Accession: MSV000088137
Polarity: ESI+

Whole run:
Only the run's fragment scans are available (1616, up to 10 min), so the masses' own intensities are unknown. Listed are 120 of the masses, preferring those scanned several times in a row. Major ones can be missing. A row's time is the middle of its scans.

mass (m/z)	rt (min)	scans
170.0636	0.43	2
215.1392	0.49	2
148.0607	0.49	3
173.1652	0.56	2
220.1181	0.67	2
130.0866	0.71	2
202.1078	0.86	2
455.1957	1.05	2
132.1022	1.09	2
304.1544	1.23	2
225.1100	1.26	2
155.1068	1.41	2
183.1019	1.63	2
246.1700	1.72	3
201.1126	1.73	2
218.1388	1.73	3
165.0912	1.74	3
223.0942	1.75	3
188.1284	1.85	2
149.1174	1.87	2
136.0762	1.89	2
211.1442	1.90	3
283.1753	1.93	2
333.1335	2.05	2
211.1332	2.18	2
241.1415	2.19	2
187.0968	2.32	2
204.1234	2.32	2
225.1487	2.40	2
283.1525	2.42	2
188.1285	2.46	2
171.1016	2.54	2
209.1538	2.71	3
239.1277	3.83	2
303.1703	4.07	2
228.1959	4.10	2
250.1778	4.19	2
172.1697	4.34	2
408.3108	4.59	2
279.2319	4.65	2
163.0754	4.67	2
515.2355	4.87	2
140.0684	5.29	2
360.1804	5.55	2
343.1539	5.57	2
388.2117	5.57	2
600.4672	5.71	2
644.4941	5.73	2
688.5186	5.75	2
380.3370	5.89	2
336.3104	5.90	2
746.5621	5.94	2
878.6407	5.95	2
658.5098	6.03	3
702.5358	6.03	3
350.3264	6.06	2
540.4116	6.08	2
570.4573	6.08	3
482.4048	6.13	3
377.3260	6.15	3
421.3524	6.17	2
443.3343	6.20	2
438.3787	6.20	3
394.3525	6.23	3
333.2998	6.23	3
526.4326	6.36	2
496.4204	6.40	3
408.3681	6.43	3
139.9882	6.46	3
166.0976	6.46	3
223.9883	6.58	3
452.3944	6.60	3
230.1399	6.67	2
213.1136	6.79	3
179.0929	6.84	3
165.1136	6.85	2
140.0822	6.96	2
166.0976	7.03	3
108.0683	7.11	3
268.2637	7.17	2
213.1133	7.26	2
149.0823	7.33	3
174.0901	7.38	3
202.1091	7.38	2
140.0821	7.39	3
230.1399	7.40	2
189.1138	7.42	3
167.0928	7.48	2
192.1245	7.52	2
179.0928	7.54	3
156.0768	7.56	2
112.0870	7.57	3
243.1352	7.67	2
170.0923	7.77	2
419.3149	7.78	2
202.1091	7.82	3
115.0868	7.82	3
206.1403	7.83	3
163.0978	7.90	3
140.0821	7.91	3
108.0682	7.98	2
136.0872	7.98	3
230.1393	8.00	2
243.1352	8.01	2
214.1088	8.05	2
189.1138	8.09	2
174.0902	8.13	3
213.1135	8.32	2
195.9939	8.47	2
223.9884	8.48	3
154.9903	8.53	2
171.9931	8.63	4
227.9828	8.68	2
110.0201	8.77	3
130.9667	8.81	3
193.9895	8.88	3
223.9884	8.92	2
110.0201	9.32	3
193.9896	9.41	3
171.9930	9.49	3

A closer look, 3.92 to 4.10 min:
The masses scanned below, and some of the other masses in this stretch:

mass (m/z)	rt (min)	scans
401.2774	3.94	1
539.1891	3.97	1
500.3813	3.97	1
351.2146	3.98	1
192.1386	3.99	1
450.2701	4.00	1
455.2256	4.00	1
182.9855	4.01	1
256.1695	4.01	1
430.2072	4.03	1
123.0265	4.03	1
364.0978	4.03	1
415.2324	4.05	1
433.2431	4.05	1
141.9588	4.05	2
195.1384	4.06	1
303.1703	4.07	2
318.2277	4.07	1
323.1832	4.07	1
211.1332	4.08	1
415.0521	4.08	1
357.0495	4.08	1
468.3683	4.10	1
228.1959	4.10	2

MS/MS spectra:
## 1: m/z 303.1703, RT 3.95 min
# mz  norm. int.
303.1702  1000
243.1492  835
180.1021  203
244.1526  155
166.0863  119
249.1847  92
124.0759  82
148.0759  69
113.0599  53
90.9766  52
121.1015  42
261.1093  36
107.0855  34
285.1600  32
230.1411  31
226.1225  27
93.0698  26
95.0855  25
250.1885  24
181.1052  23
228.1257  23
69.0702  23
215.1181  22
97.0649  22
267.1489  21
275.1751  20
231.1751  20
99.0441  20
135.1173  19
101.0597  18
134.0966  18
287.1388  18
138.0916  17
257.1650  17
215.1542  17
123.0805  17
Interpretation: Ion C17H23N2O3+, likely [M+H]+ of C17H22N2O3; structure open. Estimated probability 0.95. Class: Tetrapyrroles and derivatives.
Possible structures for C17H22N2O3 [M+H]+ (probability):
  CCC1=C(C)C(=O)NC1=Cc1[nH]c(C)c(CCC(=O)O)c1C 15%
  none of these 85%
Peak formulas, by exact mass:
  303.1702 = C17H23N2O3+ precursor
  243.1492 = C15H19N2O+ (loss of C2H4O2)
  180.1021 = C10H14NO2+ (loss of C7H9NO)
  166.0863 = C9H12NO2+ (loss of C8H11NO)
  148.0759 = C9H10NO+ (loss of C8H13NO2)
  124.0759 = C7H10NO+ (loss of C10H13NO2)
  121.1015 = C9H13+ (loss of C8H10N2O3)
  113.0599 = C6H9O2+ (loss of C11H14N2O)
  107.0855 = C8H11+ (loss of C9H12N2O3)

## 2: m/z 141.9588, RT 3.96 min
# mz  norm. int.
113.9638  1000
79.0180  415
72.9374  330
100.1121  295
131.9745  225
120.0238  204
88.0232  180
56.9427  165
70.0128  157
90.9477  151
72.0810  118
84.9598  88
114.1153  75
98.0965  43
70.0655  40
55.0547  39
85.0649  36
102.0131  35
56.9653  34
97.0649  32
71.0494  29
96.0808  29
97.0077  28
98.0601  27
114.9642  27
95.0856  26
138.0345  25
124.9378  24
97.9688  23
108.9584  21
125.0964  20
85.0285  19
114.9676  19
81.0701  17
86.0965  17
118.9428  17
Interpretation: Reads as iron adduct ion (FeC3H4NO2+). Estimated probability 0.97.

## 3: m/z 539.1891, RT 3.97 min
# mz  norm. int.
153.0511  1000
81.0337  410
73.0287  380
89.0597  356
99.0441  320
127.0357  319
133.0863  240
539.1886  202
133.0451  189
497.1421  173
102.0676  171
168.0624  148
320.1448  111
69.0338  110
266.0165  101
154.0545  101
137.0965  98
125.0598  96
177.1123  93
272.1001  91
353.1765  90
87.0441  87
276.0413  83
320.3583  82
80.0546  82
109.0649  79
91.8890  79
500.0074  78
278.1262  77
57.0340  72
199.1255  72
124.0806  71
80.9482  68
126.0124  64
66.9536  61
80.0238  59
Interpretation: Ion C23H29F2N6O5S+, likely [M+H]+ of C23H28F2N6O5S; structure open. Estimated probability 0.82.
Possible structures for C23H28F2N6O5S [M+H]+ (probability):
  CCCS(=O)c1nc(NC2CC2c2ccc(F)c(F)c2)c2nnn(C3CC(OCCO)C(O)C3O)c2n1 44%
  OCCCSc1nc(NC2CC2c2ccc(F)c(F)c2)c2nnn(C3CC(OCCO)C(O)C3O)c2n1 12%
  CC(O)CSc1nc(NC2CC2c2ccc(F)c(F)c2)c2nnn(C3CC(OCCO)C(O)C3O)c2n1 3%
  none of these 41%
Peak formulas, by exact mass:
  539.1886 = C23H29F2N6O5S+ precursor
  497.1421 = C20H23F2N6O5S+ (loss of C3H6)
  199.1255 = C7H17F2N2O2+
  133.0451 = C9H6F+
  125.0598 = C7H9O2+
  109.0649 = C7H9O+
  99.0441 = C5H7O2+
  87.0441 = C4H7O2+
  81.0337 = C5H5O+
  80.0238 = C3H2N3+
  73.0287 = C3H5O2+
  69.0338 = C4H5O+
  57.0340 = C3H5O+

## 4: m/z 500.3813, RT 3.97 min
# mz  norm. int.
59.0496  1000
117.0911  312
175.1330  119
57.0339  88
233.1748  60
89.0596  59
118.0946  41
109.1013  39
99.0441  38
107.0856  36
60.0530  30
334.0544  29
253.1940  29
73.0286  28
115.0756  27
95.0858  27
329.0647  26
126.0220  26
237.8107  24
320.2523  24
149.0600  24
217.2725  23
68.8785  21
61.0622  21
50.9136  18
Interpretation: [M+NH4]+ of C24H50O9, probably PPG (8), CC(O)COC(C)COC(C)COC(C)COC(C)COC(C)COC(C)COC(C)CO. Estimated probability 0.70. Class: Organooxygen compounds.
Possible structures for C24H50O9 [M+NH4]+ (probability):
  PPG (8), CC(O)COC(C)COC(C)COC(C)COC(C)COC(C)COC(C)COC(C)CO 70%
  CC(O)COC(C)COC(C)COC(C)COCC(C)OCC(C)OCC(C)OCC(C)O 6%
  none of these 24%
Peak formulas, by exact mass:
  233.1748 = C12H25O4+
  175.1330 = C9H19O3+
  117.0911 = C6H13O2+
  89.0596 = C4H9O2+ (piece *COC(C)CO)
  59.0496 = C3H7O+
  57.0339 = C3H5O+

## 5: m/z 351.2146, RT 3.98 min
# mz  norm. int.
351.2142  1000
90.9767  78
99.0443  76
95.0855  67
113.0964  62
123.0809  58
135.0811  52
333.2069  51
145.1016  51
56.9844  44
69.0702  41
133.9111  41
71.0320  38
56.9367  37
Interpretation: Ion C18H32NaO5+, likely [M+Na]+ of C18H32O5; structure open. Another ion of the same compound would help confirm this. Estimated probability 0.85.
Peak formulas, by exact mass:
  351.2142 = C18H32NaO5+ precursor
  145.1016 = C11H13+
  135.0811 = C9H11O+
  123.0809 = C8H11O+
  113.0964 = C7H13O+
  99.0443 = C5H7O2+
  95.0855 = C7H11+
  69.0702 = C5H9+

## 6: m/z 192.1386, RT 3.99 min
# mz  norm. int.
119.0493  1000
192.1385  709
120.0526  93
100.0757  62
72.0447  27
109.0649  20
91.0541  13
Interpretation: [M+H]+ of DEET (C12H17NO); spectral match. CCN(CC)C(=O)c1cccc(C)c1. Class: Benzenoids > Benzene and substituted derivatives.
Peak formulas, by exact mass:
  192.1385 = C12H18NO+ precursor
  119.0493 = C8H7O+ (piece *C(=O)c1cccc(C)c1)
  109.0649 = C7H9O+ (loss of C5H9N)
  100.0757 = C5H10NO+ (piece *C(=O)N(CC)CC)
  91.0541 = C7H7+ (piece *c1cccc(C)c1)
  72.0447 = C3H6NO+ (loss of C9H12)

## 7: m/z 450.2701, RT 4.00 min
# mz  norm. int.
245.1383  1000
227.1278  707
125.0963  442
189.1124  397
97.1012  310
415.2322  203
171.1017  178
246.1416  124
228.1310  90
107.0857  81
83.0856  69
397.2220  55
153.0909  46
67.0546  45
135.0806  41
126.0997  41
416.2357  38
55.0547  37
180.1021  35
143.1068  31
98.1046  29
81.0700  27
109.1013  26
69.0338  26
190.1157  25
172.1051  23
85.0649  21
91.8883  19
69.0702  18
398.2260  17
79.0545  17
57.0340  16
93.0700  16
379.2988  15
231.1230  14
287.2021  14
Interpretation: Best ion formula, uncertain: C21H40NO9+.
Peak formulas, by exact mass:
  415.2322 = C21H35O8+ (loss of H2O + NH3)
  397.2220 = C21H33O7+ (loss of 2 H2O + NH3)
  245.1383 = C12H21O5+
  227.1278 = C12H19O4+
  189.1124 = C9H17O4+
  171.1017 = C9H15O3+
  153.0909 = C9H13O2+
  135.0806 = C9H11O+
  125.0963 = C8H13O+
  107.0857 = C8H11+
  97.1012 = C7H13+
  83.0856 = C6H11+
  67.0546 = C5H7+

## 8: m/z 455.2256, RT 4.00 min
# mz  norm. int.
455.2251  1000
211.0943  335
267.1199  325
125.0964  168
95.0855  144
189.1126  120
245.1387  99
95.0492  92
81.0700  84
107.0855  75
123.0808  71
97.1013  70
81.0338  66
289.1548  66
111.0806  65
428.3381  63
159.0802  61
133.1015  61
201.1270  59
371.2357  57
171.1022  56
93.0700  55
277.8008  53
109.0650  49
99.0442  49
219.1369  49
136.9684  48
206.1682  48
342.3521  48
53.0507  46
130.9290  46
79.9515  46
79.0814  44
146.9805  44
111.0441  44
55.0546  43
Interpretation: Best ion formula, uncertain: C21H36NaO9+. Estimated probability 0.59.
Peak formulas, by exact mass:
  455.2251 = C21H36NaO9+ precursor
  267.1199 = C12H20NaO5+ (loss of C9H16O4)
  245.1387 = C12H21O5+
  211.0943 = C9H16NaO4+
  201.1270 = C14H17O+
  189.1126 = C9H17O4+
  171.1022 = C9H15O3+
  159.0802 = C11H11O+
  133.1015 = C10H13+
  125.0964 = C8H13O+
  123.0808 = C8H11O+
  111.0806 = C7H11O+
  111.0441 = C6H7O2+
  109.0650 = C7H9O+
  107.0855 = C8H11+
  99.0442 = C5H7O2+
  97.1013 = C7H13+
  95.0855 = C7H11+
  95.0492 = C6H7O+
  93.0700 = C7H9+
  81.0700 = C6H9+
  81.0338 = C5H5O+
  55.0546 = C4H7+

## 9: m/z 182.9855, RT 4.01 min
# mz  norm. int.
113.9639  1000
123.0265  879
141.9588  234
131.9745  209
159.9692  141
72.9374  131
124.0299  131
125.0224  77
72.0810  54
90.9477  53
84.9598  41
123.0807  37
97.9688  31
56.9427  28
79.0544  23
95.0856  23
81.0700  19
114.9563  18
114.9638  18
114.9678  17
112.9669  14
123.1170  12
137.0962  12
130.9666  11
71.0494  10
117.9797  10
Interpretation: Reads as inorganic or metal-containing ion. Estimated probability 0.80.

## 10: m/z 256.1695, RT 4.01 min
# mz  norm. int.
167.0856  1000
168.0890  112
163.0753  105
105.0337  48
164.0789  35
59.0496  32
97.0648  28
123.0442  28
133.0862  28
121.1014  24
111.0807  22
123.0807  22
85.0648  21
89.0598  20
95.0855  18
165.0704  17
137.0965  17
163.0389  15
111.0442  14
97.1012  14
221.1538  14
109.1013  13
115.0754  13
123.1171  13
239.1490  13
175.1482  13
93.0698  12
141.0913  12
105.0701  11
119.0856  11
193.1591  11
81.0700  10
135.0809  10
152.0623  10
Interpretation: Composition C17H22NO+; not identified further. Estimated probability 1.00. Class: Benzene and substituted derivatives.
Peak formulas, by exact mass:
  167.0856 = C13H11+ (loss of C4H11NO)
  105.0337 = C7H5O+ (loss of C10H17N)

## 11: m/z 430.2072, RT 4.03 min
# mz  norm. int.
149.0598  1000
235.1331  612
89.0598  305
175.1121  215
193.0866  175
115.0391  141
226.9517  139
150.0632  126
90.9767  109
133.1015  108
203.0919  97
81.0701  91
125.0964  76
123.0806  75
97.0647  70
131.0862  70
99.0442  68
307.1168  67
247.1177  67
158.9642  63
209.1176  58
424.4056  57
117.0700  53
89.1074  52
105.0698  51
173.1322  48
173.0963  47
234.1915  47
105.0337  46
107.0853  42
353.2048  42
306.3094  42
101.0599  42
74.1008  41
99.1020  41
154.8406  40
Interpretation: Ion C20H32NO9+, likely [M+NH4]+ of C20H28O9; structure open. Estimated probability 0.94. Class: Benzene and substituted derivatives.
Possible structures for C20H28O9 [M+NH4]+ (probability):
  O=C(CCCC(=O)OCCOCCOC(=O)c1ccccc1)OCCOCCO (in silico) 12%
  none of these 88%
Peak formulas, by exact mass:
  247.1177 = C11H19O6+ (loss of C9H13NO3)
  235.1331 = C14H19O3+ (loss of C6H13NO6)
  209.1176 = C12H17O3+
  203.0919 = C9H15O5+
  193.0866 = C11H13O3+
  175.1121 = C12H15O+
  173.1322 = C13H17+
  173.0963 = C12H13O+
  149.0598 = C9H9O2+
  133.1015 = C10H13+
  131.0862 = C10H11+
  125.0964 = C8H13O+
  123.0806 = C8H11O+
  117.0700 = C9H9+
  115.0391 = C5H7O3+
  107.0853 = C8H11+
  105.0698 = C8H9+
  105.0337 = C7H5O+
  101.0599 = C5H9O2+
  99.0442 = C5H7O2+
  97.0647 = C6H9O+
  89.0598 = C4H9O2+
  81.0701 = C6H9+

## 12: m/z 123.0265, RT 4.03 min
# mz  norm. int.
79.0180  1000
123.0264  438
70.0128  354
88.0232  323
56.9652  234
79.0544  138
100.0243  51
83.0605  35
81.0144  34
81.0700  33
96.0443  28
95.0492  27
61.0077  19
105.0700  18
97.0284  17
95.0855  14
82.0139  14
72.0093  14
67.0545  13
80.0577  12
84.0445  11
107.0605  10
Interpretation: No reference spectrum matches. No formula scored well.

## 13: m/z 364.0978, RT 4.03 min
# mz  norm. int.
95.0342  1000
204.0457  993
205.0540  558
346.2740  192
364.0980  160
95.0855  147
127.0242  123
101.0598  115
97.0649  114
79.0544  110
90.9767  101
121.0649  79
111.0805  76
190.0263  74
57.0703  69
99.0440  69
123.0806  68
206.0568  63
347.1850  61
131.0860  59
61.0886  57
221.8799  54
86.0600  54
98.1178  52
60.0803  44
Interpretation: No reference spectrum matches. Formula candidates: C21H15FNO4+ 0.30. By mass alone: 131.0860 C10H11+, 123.0806 C8H11O+, 121.0649 C8H9O+, 111.0805 C7H11O+, 101.0598 C5H9O2+, 99.0440 C5H7O2+, 97.0649 C6H9O+, 95.0855 C7H11+, 86.0600 C4H8NO+, 79.0544 C6H7+, 57.0703 C4H9+.

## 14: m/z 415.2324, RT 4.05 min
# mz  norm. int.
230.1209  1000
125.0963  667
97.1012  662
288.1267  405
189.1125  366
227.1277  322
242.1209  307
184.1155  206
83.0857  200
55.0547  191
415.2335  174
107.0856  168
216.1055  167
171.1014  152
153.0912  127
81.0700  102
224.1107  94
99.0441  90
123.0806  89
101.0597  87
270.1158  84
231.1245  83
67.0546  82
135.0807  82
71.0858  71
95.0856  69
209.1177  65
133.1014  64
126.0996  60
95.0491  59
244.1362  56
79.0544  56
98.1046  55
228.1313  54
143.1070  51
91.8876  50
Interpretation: Composition C21H35O8+; not identified further. This scan alone may not settle the call. Estimated probability 0.91.
Peak formulas, by exact mass:
  415.2335 = C21H35O8+ precursor
  227.1277 = C12H19O4+ (loss of C9H16O4)
  209.1177 = C12H17O3+
  189.1125 = C9H17O4+
  171.1014 = C9H15O3+
  153.0912 = C9H13O2+
  143.1070 = C8H15O2+
  135.0807 = C9H11O+
  133.1014 = C10H13+
  125.0963 = C8H13O+
  123.0806 = C8H11O+
  107.0856 = C8H11+
  101.0597 = C5H9O2+
  99.0441 = C5H7O2+
  97.1012 = C7H13+
  95.0856 = C7H11+
  95.0491 = C6H7O+
  83.0857 = C6H11+
  81.0700 = C6H9+
  79.0544 = C6H7+
  71.0858 = C5H11+
  67.0546 = C5H7+
  55.0547 = C4H7+

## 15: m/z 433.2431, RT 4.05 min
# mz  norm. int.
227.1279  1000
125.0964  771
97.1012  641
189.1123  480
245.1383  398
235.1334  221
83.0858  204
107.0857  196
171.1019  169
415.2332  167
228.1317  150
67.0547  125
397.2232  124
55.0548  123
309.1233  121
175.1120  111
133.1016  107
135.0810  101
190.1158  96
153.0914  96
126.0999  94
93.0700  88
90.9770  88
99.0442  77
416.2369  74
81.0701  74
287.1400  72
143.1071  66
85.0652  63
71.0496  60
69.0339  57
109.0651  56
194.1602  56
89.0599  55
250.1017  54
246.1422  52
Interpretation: Best ion formula, uncertain: C21H37O9+.
Peak formulas, by exact mass:
  415.2332 = C21H35O8+ (loss of H2O)
  397.2232 = C21H33O7+ (loss of 2 H2O)
  245.1383 = C12H21O5+ (loss of C9H16O4)
  235.1334 = C14H19O3+
  227.1279 = C12H19O4+
  189.1123 = C9H17O4+
  175.1120 = C12H15O+
  171.1019 = C9H15O3+
  153.0914 = C9H13O2+
  143.1071 = C8H15O2+
  135.0810 = C9H11O+
  133.1016 = C10H13+
  125.0964 = C8H13O+
  109.0651 = C7H9O+
  107.0857 = C8H11+
  99.0442 = C5H7O2+
  97.1012 = C7H13+
  93.0700 = C7H9+
  89.0599 = C4H9O2+
  85.0652 = C5H9O+
  83.0858 = C6H11+
  81.0701 = C6H9+
  71.0496 = C4H7O+
  69.0339 = C4H5O+
  67.0547 = C5H7+
  55.0548 = C4H7+

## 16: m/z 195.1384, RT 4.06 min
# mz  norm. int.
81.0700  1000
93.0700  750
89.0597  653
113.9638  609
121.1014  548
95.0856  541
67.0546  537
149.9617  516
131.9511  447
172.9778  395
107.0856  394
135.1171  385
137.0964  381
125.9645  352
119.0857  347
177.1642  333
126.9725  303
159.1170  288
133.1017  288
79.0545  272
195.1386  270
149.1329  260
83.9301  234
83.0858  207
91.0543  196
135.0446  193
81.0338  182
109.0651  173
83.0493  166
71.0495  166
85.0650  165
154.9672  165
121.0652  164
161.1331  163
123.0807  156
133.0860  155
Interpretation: Composition C12H19O2+; not identified further. Estimated probability 1.00.
Peak formulas, by exact mass:
  195.1386 = C12H19O2+ precursor
  159.1170 = C12H15+ (loss of 2 H2O)
  149.1329 = C11H17+ (loss of CH2O2)
  137.0964 = C9H13O+ (loss of C3H6O)
  135.1171 = C10H15+ (loss of C2H4O2)
  133.1017 = C10H13+ (loss of C2H6O2)
  123.0807 = C8H11O+ (loss of C4H8O)
  121.1014 = C9H13+ (loss of C3H6O2)
  121.0652 = C8H9O+ (loss of C4H10O)
  119.0857 = C9H11+ (loss of C3H8O2)
  109.0651 = C7H9O+ (loss of C5H10O)
  107.0856 = C8H11+ (loss of C4H8O2)
  95.0856 = C7H11+ (loss of C5H8O2)
  93.0700 = C7H9+ (loss of C5H10O2)
  91.0543 = C7H7+ (loss of C5H12O2)
  85.0650 = C5H9O+ (loss of C7H10O)
  83.0858 = C6H11+ (loss of C6H8O2)
  83.0493 = C5H7O+ (loss of C7H12O)
  81.0700 = C6H9+ (loss of C6H10O2)
  81.0338 = C5H5O+ (loss of C7H14O)
  79.0545 = C6H7+ (loss of C6H12O2)
  71.0495 = C4H7O+ (loss of C8H12O)
  67.0546 = C5H7+ (loss of C7H12O2)

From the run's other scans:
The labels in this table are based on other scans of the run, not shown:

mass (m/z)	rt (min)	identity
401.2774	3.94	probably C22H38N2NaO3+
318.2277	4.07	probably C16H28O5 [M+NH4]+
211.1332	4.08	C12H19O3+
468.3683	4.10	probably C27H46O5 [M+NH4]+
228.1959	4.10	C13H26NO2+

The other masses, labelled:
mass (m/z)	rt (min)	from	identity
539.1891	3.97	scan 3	probably C23H28F2N6O5S [M+H]+
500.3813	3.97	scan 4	likely PPG (8), C24H50O9 [M+NH4]+, usually a lab contaminant
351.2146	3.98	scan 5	probably C18H32O5 [M+Na]+
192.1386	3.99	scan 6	putatively DEET, C12H17NO [M+H]+
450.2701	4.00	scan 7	tentatively C21H40NO9+
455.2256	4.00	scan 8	tentatively C21H36NaO9+
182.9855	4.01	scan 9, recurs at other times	probably an inorganic or metal-containing ion (perhaps background, or a peak's tail)
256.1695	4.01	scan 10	C17H22NO+
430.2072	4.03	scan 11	probably C20H28O9 [M+NH4]+
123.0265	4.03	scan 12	unassigned
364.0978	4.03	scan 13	unassigned
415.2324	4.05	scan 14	probably C21H35O8+
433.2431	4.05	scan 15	tentatively C21H37O9+
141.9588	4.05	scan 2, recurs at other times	probably an iron adduct ion (perhaps background, or a peak's tail)
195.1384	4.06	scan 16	C12H19O2+
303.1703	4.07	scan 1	probably C17H22N2O3 [M+H]+
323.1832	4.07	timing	probably [M+Na]+ of the molecule that gives 318.2277 (C16H28O5)
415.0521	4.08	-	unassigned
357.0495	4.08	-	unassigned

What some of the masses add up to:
- At 4.07 min, 2 masses probably come from one molecule, C16H28O5: 318.2277 [M+NH4]+ and 323.1832 [M+Na]+.